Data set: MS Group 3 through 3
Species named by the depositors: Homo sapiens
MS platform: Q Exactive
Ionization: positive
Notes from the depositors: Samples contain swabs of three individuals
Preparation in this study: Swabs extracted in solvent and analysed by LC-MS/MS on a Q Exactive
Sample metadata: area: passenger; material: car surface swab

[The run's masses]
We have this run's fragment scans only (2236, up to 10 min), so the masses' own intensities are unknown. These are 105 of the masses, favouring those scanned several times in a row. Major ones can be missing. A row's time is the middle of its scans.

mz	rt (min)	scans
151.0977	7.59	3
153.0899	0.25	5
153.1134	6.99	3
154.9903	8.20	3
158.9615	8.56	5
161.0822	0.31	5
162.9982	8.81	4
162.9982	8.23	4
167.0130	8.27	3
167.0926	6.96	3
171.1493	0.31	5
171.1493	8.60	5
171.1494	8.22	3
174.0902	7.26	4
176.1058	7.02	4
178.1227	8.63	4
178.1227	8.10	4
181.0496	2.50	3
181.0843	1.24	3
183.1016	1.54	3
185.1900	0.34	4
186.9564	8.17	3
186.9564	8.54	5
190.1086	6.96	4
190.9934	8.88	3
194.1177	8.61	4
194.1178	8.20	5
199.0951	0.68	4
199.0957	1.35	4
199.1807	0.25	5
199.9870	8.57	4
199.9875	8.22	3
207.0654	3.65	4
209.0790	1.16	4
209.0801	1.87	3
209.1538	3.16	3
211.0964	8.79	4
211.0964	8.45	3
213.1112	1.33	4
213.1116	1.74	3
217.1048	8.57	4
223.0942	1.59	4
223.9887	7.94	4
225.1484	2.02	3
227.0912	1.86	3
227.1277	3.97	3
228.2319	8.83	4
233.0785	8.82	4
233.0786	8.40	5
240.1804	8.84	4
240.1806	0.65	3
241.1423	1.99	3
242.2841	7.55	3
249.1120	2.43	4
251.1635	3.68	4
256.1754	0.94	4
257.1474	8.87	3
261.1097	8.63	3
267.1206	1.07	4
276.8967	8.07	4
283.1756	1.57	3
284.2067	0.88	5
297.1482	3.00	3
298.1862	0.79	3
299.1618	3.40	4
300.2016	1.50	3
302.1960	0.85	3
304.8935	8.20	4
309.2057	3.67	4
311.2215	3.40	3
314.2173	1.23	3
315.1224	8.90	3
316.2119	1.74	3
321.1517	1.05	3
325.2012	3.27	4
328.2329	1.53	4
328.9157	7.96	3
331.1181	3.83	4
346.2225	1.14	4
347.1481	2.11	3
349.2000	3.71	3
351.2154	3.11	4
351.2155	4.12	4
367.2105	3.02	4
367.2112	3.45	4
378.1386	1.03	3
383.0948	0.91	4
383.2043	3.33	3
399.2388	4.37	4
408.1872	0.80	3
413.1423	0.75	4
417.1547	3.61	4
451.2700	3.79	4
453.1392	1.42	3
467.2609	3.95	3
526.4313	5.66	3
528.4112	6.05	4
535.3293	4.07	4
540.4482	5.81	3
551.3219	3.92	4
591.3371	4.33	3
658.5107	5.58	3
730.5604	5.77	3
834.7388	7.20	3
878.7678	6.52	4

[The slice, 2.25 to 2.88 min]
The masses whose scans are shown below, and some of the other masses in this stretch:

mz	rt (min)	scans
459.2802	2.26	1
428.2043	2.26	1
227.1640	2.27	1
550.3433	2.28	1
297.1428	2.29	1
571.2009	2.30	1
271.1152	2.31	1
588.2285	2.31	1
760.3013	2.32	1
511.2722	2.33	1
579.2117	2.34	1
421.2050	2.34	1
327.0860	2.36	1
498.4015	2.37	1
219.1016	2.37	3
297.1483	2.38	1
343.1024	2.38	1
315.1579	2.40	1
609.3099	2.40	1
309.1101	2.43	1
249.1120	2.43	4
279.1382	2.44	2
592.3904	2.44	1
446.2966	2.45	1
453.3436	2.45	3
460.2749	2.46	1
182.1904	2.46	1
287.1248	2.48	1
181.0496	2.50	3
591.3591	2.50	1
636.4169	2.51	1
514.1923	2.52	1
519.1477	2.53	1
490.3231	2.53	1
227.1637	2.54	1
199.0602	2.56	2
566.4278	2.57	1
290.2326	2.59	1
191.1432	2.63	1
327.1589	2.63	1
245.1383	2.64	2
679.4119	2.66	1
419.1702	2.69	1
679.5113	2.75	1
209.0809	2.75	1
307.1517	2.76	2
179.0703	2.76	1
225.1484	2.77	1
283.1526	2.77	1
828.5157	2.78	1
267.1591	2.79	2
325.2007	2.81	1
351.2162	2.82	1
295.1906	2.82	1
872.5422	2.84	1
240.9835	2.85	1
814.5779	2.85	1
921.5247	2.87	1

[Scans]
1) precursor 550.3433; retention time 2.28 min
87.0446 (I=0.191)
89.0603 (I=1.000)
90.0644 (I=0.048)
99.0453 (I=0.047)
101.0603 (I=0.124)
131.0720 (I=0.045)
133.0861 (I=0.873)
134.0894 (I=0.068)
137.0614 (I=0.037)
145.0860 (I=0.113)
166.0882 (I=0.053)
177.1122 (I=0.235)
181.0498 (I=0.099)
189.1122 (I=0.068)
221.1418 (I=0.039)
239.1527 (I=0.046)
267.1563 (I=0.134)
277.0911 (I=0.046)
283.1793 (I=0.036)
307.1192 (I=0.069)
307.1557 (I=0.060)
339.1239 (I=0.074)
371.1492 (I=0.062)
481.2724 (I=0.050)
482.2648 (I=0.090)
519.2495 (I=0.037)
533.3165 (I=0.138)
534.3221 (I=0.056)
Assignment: [M+NH4]+ of C23H48O13; a weak lead is OCCOCCOCCOCC(COCCOCCO)(COCCOCCO)COCCOCCO or something close to it. (p = 0.51).
Peak assignments: m/z 87.0446 C4H7O2+ | m/z 89.0603 C4H9O2+ | m/z 101.0603 C5H9O2+ | m/z 145.0860 C7H13O3+ | m/z 177.1122 C8H17O4+ | m/z 181.0498 C9H9O4+ | m/z 189.1122 C9H17O4+ | m/z 277.0911 C11H17O8+ | m/z 533.3165 C23H49O13+

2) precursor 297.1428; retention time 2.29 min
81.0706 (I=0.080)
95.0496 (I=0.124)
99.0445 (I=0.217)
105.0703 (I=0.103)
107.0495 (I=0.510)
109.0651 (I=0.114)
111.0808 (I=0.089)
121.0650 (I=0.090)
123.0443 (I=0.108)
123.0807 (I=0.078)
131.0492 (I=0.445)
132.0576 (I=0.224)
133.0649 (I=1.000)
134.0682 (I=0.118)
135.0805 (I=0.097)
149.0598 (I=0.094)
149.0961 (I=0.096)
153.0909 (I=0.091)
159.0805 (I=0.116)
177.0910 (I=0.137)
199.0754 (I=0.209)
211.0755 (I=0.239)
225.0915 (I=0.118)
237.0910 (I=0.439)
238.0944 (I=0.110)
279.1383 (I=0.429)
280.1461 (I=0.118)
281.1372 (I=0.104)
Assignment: Low-mass fragments fit 149.0961 C10H13O+, 135.0805 C9H11O+, 123.0807 C8H11O+, 123.0443 C7H7O2+, 121.0650 C8H9O+, 111.0808 C7H11O+, 109.0651 C7H9O+, 105.0703 C8H9+, 99.0445 C5H7O2+, 95.0496 C6H7O+, 81.0706 C6H9+.

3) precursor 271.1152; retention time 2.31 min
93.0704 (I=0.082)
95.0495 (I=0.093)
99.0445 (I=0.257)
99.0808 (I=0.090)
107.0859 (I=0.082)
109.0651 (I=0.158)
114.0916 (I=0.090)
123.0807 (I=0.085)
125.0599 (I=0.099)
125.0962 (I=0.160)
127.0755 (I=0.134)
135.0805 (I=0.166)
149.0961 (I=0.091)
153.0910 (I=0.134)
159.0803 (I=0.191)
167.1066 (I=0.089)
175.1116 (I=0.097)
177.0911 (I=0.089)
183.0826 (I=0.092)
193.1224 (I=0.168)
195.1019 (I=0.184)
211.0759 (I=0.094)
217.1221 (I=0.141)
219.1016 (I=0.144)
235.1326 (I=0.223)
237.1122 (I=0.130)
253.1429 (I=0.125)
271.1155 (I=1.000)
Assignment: Low-mass fragments fit 135.0805 C9H11O+, 127.0755 C7H11O2+, 125.0962 C8H13O+, 114.0916 C6H12NO+, 109.0651 C7H9O+, 107.0859 C8H11+, 99.0808 C6H11O+, 99.0445 C5H7O2+, 95.0495 C6H7O+, 93.0704 C7H9+.

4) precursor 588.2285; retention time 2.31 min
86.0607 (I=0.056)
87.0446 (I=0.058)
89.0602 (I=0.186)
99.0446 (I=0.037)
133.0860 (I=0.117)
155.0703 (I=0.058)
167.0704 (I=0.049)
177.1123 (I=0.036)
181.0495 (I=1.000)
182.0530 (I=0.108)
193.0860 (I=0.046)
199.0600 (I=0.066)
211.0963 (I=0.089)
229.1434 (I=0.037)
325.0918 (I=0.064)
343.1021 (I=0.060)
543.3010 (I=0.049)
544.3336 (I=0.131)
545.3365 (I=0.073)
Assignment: Best ion formula, uncertain: C26H38NO14+. (p = 0.73).
Peak assignments: m/z 87.0446 C4H7O2+ | m/z 89.0602 C4H9O2+ | m/z 155.0703 C8H11O3+ | m/z 167.0704 C9H11O3+ | m/z 181.0495 C9H9O4+ | m/z 193.0860 C11H13O3+ | m/z 199.0600 C9H11O5+ | m/z 211.0963 C11H15O4+ | m/z 325.0918 C15H17O8+ | m/z 343.1021 C15H19O9+

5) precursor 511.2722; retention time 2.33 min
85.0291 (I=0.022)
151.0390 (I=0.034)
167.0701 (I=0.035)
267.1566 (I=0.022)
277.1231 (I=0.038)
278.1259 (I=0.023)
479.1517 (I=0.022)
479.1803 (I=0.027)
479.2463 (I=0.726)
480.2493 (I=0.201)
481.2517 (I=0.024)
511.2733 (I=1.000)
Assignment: Best ion formula, uncertain: C21H44NaO12+. This ion alone may not settle the call. (p = 0.64).
Peak assignments: m/z 151.0390 C8H7O3+ | m/z 167.0701 C9H11O3+ | m/z 479.2463 C20H40NaO11+ | m/z 511.2733 C21H44NaO12+ (precursor)

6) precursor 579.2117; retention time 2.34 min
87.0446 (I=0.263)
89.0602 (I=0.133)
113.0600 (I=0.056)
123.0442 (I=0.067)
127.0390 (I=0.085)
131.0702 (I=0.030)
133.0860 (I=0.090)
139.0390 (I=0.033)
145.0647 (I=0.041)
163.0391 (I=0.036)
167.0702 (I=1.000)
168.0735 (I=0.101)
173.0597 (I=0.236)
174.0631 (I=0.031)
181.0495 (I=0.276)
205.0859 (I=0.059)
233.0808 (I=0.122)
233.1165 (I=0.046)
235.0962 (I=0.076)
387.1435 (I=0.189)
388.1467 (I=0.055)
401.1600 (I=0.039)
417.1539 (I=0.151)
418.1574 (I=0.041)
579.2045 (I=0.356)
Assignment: Low-mass fragments fit 127.0390 C6H7O3+, 123.0442 C7H7O2+, 113.0600 C6H9O2+, 89.0602 C4H9O2+, 87.0446 C4H7O2+. Tentative formulas, best first: C34H31N2O7+, score 0.10.

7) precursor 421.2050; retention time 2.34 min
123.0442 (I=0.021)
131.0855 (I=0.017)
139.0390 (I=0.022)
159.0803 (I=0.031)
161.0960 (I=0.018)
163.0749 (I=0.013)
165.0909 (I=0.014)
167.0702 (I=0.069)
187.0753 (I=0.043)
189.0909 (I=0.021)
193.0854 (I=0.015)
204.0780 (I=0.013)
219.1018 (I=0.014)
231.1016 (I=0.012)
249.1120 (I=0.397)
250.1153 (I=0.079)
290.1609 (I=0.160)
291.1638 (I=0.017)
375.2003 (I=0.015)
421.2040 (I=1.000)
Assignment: Best ion formula, uncertain: C17H34NaO10+. This ion alone may not settle the call. (p = 0.58).
Peak assignments: m/z 123.0442 C7H7O2+ | m/z 131.0855 C10H11+ | m/z 139.0390 C7H7O3+ | m/z 159.0803 C11H11O+ | m/z 161.0960 C11H13O+ | m/z 167.0702 C9H11O3+ | m/z 187.0753 C12H11O2+ | m/z 189.0909 C12H13O2+ | m/z 249.1120 C14H17O4+ | m/z 421.2040 C17H34NaO10+ (precursor)

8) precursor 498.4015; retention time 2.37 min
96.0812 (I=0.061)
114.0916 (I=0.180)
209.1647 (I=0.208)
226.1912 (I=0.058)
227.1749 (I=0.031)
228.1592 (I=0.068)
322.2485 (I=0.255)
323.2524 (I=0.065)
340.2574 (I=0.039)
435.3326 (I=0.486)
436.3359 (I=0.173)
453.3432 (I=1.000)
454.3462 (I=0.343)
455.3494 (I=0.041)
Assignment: Mass differences fit C2H7N to 453.3432. Low-mass fragments fit 114.0916 C6H12NO+, 96.0812 C6H10N+.

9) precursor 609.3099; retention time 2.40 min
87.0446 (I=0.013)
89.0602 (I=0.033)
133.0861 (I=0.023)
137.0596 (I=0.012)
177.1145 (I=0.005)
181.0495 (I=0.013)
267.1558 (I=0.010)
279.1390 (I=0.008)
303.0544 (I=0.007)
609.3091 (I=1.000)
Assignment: Ion C26H50NaO14+, likely [M+Na]+ of C26H50O14; structure open. This ion alone may not settle the call. (p = 0.76).
Peak assignments: m/z 87.0446 C4H7O2+ | m/z 89.0602 C4H9O2+ | m/z 137.0596 C8H9O2+ | m/z 181.0495 C9H9O4+ | m/z 267.1558 C13H24NaO4+ | m/z 279.1390 C19H19O2+ | m/z 609.3091 C26H50NaO14+ (precursor)

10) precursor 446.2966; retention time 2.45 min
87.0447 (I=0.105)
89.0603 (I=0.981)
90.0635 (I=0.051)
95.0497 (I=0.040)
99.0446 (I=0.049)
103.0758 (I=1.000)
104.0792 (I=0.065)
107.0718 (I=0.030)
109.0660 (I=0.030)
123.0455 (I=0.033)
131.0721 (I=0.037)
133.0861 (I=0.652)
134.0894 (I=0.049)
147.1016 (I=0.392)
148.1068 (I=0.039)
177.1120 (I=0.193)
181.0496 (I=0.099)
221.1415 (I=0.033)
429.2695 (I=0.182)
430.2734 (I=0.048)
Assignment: Likely nonaethylene glycol monomethyl ether, COCCOCCOCCOCCOCCOCCOCCOCCOCCO (C19H40O10, [M+NH4]+). (p = 0.72). Class: Organooxygen compounds.
Chance of each structure for C19H40O10 [M+NH4]+: 0.72 nonaethylene glycol monomethyl ether, COCCOCCOCCOCCOCCOCCOCCOCCOCCO | 0.28 something else
Peak assignments: m/z 87.0447 C4H7O2+ | m/z 89.0603 C4H9O2+ | m/z 99.0446 C5H7O2+ | m/z 103.0758 C5H11O2+ (piece *CCOCCOC) | m/z 147.1016 C7H15O3+ (piece *CCOCCOCCOC) | m/z 177.1120 C8H17O4+ | m/z 181.0496 C9H9O4+ | m/z 429.2695 C19H41O10+

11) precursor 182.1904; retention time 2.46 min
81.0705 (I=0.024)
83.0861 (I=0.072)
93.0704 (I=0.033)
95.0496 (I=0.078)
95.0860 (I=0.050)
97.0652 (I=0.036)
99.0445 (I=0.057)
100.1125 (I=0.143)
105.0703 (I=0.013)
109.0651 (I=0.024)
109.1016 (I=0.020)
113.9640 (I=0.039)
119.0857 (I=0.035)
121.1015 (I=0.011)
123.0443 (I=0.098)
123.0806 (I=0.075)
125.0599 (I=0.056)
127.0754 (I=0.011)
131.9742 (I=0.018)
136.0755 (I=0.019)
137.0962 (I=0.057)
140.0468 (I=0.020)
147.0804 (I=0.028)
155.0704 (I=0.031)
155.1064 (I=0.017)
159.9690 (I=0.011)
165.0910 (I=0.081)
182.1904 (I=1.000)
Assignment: The ion is C12H24N+.

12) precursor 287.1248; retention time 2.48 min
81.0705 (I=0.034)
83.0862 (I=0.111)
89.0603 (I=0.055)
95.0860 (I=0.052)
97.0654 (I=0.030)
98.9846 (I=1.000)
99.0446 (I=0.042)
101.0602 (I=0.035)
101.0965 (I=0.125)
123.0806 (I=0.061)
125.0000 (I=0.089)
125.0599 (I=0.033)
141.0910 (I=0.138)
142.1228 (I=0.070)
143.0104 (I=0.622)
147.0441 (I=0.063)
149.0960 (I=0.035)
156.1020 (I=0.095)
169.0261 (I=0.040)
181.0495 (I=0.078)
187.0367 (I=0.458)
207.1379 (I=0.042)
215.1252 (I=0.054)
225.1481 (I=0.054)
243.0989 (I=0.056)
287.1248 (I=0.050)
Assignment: Best ion formula, uncertain: C15H20NaO4+. The call may need more than this one scan. (p = 0.61).
Peak assignments: m/z 83.0862 C6H11+ | m/z 95.0860 C7H11+ | m/z 99.0446 C5H7O2+ | m/z 101.0965 C6H13O+ | m/z 123.0806 C8H11O+ | m/z 141.0910 C8H13O2+ | m/z 143.0104 C7H4NaO2+ | m/z 147.0441 C9H7O2+ | m/z 181.0495 C9H9O4+ | m/z 187.0367 C9H8NaO3+ | m/z 207.1379 C13H19O2+ | m/z 243.0989 C13H16NaO3+ | m/z 287.1248 C15H20NaO4+ (precursor)

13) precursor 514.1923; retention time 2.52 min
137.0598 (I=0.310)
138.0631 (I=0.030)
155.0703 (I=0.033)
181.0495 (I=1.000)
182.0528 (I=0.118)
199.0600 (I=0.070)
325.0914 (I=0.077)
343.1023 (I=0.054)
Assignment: [M+NH4]+ of C23H28O12; a weak lead is COc1cc(CO)ccc1OC1OC(COC(=O)c2cc(OC)c(O)c(OC)c2)C(O)C(O)C1O or something close to it. (p = 0.58). Class: Tannins.
Peak assignments: m/z 137.0598 C8H9O2+ | m/z 181.0495 C9H9O4+ | m/z 199.0600 C9H11O5+ | m/z 325.0914 C15H17O8+ | m/z 343.1023 C15H19O9+

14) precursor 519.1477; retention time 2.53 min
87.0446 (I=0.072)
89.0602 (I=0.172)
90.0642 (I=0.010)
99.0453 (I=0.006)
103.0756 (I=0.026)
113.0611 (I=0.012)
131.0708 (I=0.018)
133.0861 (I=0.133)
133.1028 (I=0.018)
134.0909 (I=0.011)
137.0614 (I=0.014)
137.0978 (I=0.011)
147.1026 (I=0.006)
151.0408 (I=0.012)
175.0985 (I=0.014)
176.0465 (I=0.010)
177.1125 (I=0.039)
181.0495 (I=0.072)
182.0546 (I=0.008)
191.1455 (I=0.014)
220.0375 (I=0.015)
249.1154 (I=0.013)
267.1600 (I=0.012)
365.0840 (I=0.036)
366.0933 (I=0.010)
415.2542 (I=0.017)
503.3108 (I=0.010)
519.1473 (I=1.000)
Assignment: Elutes with scan 13, and the two masses fit one molecule, C23H28O12, as [M+NH4]+ there and [M+Na]+ here. The ion is then C23H28NaO12+.
Chance of each structure for C23H28O12 [M+Na]+: 0.18 COc1cc(CO)ccc1OC1OC(COC(=O)c2cc(OC)c(O)c(OC)c2)C(O)C(O)C1O | 0.11 COc1cc(C(=O)OCC2OC(Oc3ccc(CCO)cc3O)C(O)C(O)C2O)cc(OC)c1O | 0.04 COc1cc(C(=O)OCC2OC(Oc3cc(CCO)ccc3O)C(O)C(O)C2O)cc(OC)c1O | 0.04 COc1cc(C(=O)OCC2OC(OCCc3ccc(O)c(O)c3)C(O)C(O)C2O)cc(OC)c1O | 0.63 something else
Peak assignments: m/z 87.0446 C4H7O2+ | m/z 89.0602 C4H9O2+ | m/z 103.0756 C5H11O2+ | m/z 131.0708 C6H11O3+ | m/z 177.1125 C8H17O4+ | m/z 181.0495 C9H9O4+ | m/z 267.1600 C15H23O4+ | m/z 365.0840 C15H18NaO9+ | m/z 519.1473 C23H28NaO12+ (precursor)

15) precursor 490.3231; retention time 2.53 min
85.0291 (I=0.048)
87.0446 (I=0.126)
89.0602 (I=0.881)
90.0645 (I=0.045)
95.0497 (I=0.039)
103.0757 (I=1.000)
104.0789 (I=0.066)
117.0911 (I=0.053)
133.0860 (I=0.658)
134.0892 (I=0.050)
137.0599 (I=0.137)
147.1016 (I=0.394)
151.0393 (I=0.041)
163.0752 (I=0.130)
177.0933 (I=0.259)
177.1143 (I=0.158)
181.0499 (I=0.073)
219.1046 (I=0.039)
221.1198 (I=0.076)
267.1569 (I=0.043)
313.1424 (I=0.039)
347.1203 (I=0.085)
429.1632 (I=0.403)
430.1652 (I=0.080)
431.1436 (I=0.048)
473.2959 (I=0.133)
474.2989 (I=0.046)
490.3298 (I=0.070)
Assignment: Likely COCCOCCOCCOCCOCCOCCOCCOCCOCCOCCO (C21H44O11, [M+NH4]+). (p = 0.72). Class: Organooxygen compounds.
Chance of each structure for C21H44O11 [M+NH4]+: 0.72 COCCOCCOCCOCCOCCOCCOCCOCCOCCOCCO | 0.28 something else
Peak assignments: m/z 85.0291 C4H5O2+ | m/z 87.0446 C4H7O2+ | m/z 89.0602 C4H9O2+ | m/z 103.0757 C5H11O2+ (piece *CCOCCOC) | m/z 117.0911 C6H13O2+ | m/z 137.0599 C8H9O2+ | m/z 147.1016 C7H15O3+ (piece *CCOCCOCCOC) | m/z 151.0393 C8H7O3+ | m/z 163.0752 C10H11O2+ | m/z 177.1143 C11H15NO+• | m/z 181.0499 C9H9O4+ | m/z 473.2959 C21H45O11+

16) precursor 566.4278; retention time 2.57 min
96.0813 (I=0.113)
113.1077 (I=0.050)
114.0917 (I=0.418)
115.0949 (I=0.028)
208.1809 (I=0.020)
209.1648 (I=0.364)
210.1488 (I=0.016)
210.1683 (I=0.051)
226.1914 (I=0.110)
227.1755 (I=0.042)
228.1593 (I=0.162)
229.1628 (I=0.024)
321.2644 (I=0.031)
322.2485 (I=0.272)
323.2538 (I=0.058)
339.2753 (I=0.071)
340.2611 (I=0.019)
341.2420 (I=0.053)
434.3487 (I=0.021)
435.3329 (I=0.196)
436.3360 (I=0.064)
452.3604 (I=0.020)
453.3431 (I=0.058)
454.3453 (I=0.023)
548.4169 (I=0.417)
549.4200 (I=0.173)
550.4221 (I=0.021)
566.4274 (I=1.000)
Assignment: [M+H]+ of C30H55N5O5; best candidate, uncertain: O=C1CCCCCNC(=O)CCCCCNC(=O)CCCCCNC(=O)CCCCCNC(=O)CCCCCN1. (p = 0.58).
Chance of each structure for C30H55N5O5 [M+H]+: 0.58 O=C1CCCCCNC(=O)CCCCCNC(=O)CCCCCNC(=O)CCCCCNC(=O)CCCCCN1 | 0.42 something else
Peak assignments: m/z 96.0813 C6H10N+ | m/z 113.1077 C6H13N2+ | m/z 114.0917 C6H12NO+ | m/z 208.1809 C12H22N3+ | m/z 209.1648 C12H21N2O+ | m/z 226.1914 C12H24N3O+ | m/z 227.1755 C12H23N2O2+ | m/z 228.1593 C12H22NO3+ | m/z 322.2485 C18H32N3O2+ | m/z 339.2753 C18H35N4O2+ | m/z 341.2420 C16H31N5O3+• | m/z 434.3487 C24H44N5O2+ | m/z 435.3329 C24H43N4O3+ | m/z 452.3604 C24H46N5O3+ | m/z 453.3431 C24H45N4O4+ | m/z 548.4169 C30H54N5O4+ | m/z 566.4274 C30H56N5O5+ (precursor)

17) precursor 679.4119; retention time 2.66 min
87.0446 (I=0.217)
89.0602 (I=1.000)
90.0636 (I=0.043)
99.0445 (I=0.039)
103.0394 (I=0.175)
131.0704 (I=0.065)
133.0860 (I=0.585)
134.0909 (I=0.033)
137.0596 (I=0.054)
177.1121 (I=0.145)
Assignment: Likely HO-PEG15-OH, OCCOCCOCCOCCOCCOCCOCCOCCOCCOCCOCCOCCOCCOCCOCCO (C30H62O16, [M+H]+). (p = 0.85). Class: Organooxygen compounds.
Chance of each structure for C30H62O16 [M+H]+: 0.85 HO-PEG15-OH, OCCOCCOCCOCCOCCOCCOCCOCCOCCOCCOCCOCCOCCOCCOCCO | 0.15 something else
Peak assignments: m/z 87.0446 C4H7O2+ | m/z 89.0602 C4H9O2+ (piece *CCOCCO) | m/z 103.0394 C4H7O3+ | m/z 131.0704 C6H11O3+ | m/z 137.0596 C8H9O2+ | m/z 177.1121 C8H17O4+ (piece *CCOCCOCCOCCO)

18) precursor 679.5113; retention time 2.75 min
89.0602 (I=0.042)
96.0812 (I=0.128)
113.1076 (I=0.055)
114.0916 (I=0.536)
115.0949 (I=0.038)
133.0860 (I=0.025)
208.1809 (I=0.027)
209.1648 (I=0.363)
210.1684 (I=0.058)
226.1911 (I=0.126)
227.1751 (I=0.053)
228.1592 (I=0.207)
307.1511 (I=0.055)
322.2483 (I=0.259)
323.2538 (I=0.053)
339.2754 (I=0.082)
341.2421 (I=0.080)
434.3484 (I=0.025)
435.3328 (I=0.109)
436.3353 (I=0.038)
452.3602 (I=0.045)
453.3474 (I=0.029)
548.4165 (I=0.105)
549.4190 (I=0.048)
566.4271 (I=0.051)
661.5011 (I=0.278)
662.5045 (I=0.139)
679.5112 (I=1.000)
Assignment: Mass differences fit H2O to 661.5011. Tentative formulas, best first: C36H67N6O6+, score 0.55. Top candidate: [M+H]+ of C36H66N6O6. If C36H67N6O6+: peaks explained: 661.5011 C36H65N6O5+, 566.4271 C30H56N5O5+, 548.4165 C30H54N5O4+, 452.3602 C24H46N5O3+, 435.3328 C24H43N4O3+, 339.2754 C18H35N4O2+, 322.2483 C18H32N3O2+, 307.1511 C13H19N6O3+, 228.1592 C12H22NO3+, 227.1751 C12H23N2O2+, 226.1911 C12H24N3O+, 209.1648 C12H21N2O+, 208.1809 C12H22N3+, 114.0916 C6H12NO+, 113.1076 C6H13N2+, 96.0812 C6H10N+.

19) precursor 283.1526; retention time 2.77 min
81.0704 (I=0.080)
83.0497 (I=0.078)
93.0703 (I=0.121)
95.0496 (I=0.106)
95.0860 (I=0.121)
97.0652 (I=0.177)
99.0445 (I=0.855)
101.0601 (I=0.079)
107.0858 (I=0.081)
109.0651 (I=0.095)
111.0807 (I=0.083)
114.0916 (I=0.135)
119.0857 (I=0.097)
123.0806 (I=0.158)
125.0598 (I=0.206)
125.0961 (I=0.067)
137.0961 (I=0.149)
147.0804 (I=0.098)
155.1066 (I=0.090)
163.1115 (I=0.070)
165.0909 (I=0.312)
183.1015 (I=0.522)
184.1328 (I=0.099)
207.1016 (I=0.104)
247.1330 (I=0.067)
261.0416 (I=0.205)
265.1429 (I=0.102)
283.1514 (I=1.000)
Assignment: Mass differences fit H2O to 265.1429, C6H10O4 to 137.0961. Low-mass fragments fit 155.1066 C9H15O2+, 137.0961 C9H13O+, 125.0961 C8H13O+, 125.0598 C7H9O2+, 123.0806 C8H11O+, 119.0857 C9H11+, 114.0916 C6H12NO+, 111.0807 C7H11O+, 109.0651 C7H9O+, 107.0858 C8H11+, 101.0601 C5H9O2+, 99.0445 C5H7O2+, 97.0652 C6H9O+, 95.0860 C7H11+, 95.0496 C6H7O+, 93.0703 C7H9+, 83.0497 C5H7O+, 81.0704 C6H9+.

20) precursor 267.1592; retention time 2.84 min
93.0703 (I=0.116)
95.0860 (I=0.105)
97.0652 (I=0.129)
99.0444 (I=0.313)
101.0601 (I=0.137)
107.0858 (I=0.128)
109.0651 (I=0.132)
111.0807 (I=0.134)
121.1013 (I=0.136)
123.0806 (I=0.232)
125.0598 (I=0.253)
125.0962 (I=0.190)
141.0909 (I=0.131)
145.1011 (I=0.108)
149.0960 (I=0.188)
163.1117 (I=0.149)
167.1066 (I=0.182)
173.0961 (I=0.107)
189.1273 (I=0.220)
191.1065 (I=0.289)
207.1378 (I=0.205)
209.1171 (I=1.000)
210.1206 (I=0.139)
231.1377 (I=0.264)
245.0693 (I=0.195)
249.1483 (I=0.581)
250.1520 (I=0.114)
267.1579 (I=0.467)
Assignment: The ion is C15H23O4+. (p = 1.00).
Peak assignments: m/z 93.0703 C7H9+ | m/z 95.0860 C7H11+ | m/z 97.0652 C6H9O+ | m/z 99.0444 C5H7O2+ | m/z 101.0601 C5H9O2+ | m/z 107.0858 C8H11+ | m/z 109.0651 C7H9O+ | m/z 111.0807 C7H11O+ | m/z 121.1013 C9H13+ | m/z 123.0806 C8H11O+ | m/z 125.0598 C7H9O2+ | m/z 125.0962 C8H13O+ | m/z 141.0909 C8H13O2+ | m/z 145.1011 C11H13+ | m/z 149.0960 C10H13O+ | m/z 163.1117 C11H15O+ | m/z 167.1066 C10H15O2+ | m/z 173.0961 C12H13O+ | m/z 189.1273 C13H17O+ | m/z 191.1065 C12H15O2+ | m/z 207.1378 C13H19O2+ | m/z 209.1171 C12H17O3+ | m/z 231.1377 C15H19O2+ | m/z 249.1483 C15H21O3+ | m/z 267.1579 C15H23O4+ (precursor)

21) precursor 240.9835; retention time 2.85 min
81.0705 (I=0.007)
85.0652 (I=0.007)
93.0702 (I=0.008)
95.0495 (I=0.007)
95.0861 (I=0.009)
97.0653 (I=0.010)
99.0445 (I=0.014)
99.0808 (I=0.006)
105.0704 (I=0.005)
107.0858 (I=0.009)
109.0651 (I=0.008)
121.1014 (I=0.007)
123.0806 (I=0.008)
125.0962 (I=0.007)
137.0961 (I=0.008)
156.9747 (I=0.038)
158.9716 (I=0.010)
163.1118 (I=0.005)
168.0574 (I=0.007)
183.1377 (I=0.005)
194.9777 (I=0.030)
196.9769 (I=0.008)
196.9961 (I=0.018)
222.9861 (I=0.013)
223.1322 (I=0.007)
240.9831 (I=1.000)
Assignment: Mass differences fit CH2O2 to 194.9777.

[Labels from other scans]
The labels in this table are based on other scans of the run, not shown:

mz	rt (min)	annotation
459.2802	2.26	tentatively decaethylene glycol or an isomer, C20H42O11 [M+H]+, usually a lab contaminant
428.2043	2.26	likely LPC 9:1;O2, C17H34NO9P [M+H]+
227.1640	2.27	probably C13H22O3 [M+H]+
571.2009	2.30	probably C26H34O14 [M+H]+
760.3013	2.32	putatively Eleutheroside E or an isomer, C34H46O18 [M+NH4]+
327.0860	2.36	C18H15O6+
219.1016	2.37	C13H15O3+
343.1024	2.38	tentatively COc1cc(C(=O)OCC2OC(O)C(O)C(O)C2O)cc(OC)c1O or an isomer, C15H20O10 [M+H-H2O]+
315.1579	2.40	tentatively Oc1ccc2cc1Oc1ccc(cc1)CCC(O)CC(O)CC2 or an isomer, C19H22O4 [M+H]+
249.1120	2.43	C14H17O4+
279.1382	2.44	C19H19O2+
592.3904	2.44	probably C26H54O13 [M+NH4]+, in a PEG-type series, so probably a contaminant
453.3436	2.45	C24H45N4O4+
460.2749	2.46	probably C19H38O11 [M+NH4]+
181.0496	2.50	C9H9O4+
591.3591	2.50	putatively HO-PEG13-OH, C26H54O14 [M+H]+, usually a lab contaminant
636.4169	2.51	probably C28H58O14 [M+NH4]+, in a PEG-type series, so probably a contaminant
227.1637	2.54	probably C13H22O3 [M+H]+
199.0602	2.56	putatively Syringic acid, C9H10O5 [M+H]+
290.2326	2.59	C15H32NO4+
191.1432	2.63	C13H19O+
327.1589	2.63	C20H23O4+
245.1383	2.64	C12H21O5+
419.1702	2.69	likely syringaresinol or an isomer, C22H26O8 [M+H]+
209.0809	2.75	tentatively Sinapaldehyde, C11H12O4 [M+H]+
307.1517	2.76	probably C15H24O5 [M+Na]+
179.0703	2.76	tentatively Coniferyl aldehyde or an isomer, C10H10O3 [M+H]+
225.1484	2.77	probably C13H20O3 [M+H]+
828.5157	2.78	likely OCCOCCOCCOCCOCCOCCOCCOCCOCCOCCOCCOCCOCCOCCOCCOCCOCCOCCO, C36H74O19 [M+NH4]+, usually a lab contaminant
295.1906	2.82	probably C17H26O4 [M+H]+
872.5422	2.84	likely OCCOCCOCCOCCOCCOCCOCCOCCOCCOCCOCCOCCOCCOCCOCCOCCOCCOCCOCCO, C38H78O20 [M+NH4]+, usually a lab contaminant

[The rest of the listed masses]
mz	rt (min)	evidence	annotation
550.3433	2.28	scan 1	tentatively OCCOCCOCCOCC(COCCOCCO)(COCCOCCO)COCCOCCO or an isomer, C23H48O13 [M+NH4]+, usually a lab contaminant
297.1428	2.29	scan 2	unknown
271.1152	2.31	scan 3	unknown
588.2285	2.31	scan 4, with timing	probably [M+NH4]+ of the molecule that gives 571.2009 (C26H34O14)
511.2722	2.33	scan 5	tentatively C21H44NaO12+, in a PEG-type series, so probably a contaminant
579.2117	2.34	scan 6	unknown
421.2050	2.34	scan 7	tentatively C17H34NaO10+
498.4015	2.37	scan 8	unknown
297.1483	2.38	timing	probably [M+H-H2O]+ of the molecule that gives 315.1579 (tentatively Oc1ccc2cc1Oc1ccc(cc1)CCC(O)CC(O)CC2 or an isomer)
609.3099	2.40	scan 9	probably C26H50O14 [M+Na]+
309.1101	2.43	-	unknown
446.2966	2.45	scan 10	likely nonaethylene glycol monomethyl ether, C19H40O10 [M+NH4]+, usually a lab contaminant
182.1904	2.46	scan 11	probably C12H24N+
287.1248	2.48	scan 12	tentatively C15H20NaO4+
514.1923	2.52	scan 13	tentatively COc1cc(CO)ccc1OC1OC(COC(=O)c2cc(OC)c(O)c(OC)c2)C(O)C(O)C1O or an isomer, C23H28O12 [M+NH4]+
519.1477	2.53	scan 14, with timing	probably [M+Na]+ of the molecule that gives 514.1923 (C23H28O12)
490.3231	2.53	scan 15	likely COCCOCCOCCOCCOCCOCCOCCOCCOCCOCCO, C21H44O11 [M+NH4]+, usually a lab contaminant
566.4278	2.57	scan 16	tentatively O=C1CCCCCNC(=O)CCCCCNC(=O)CCCCCNC(=O)CCCCCNC(=O)CCCCCN1, C30H55N5O5 [M+H]+, usually a lab contaminant
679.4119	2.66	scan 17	likely HO-PEG15-OH, C30H62O16 [M+H]+, usually a lab contaminant
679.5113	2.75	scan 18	unknown
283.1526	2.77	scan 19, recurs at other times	unknown (perhaps background, or a peak's tail)
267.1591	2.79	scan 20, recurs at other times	C15H23O4+ (perhaps background, or a peak's tail)
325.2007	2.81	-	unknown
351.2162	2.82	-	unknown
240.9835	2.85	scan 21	unknown
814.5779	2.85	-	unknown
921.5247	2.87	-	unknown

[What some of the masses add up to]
- At 2.30 min, 2 masses probably come from one molecule, C26H34O14: 571.2009 [M+H]+ and 588.2285 [M+NH4]+.
- At 2.40 min, 2 masses probably come from one molecule, tentatively Oc1ccc2cc1Oc1ccc(cc1)CCC(O)CC(O)CC2 or an isomer (C19H22O4): 315.1579 [M+H]+ and 297.1483 [M+H-H2O]+.
- At 2.52 min, 2 masses probably come from one molecule, tentatively COc1cc(CO)ccc1OC1OC(COC(=O)c2cc(OC)c(O)c(OC)c2)C(O)C(O)C1O or an isomer (C23H28O12): 514.1923 [M+NH4]+ and 519.1477 [M+Na]+.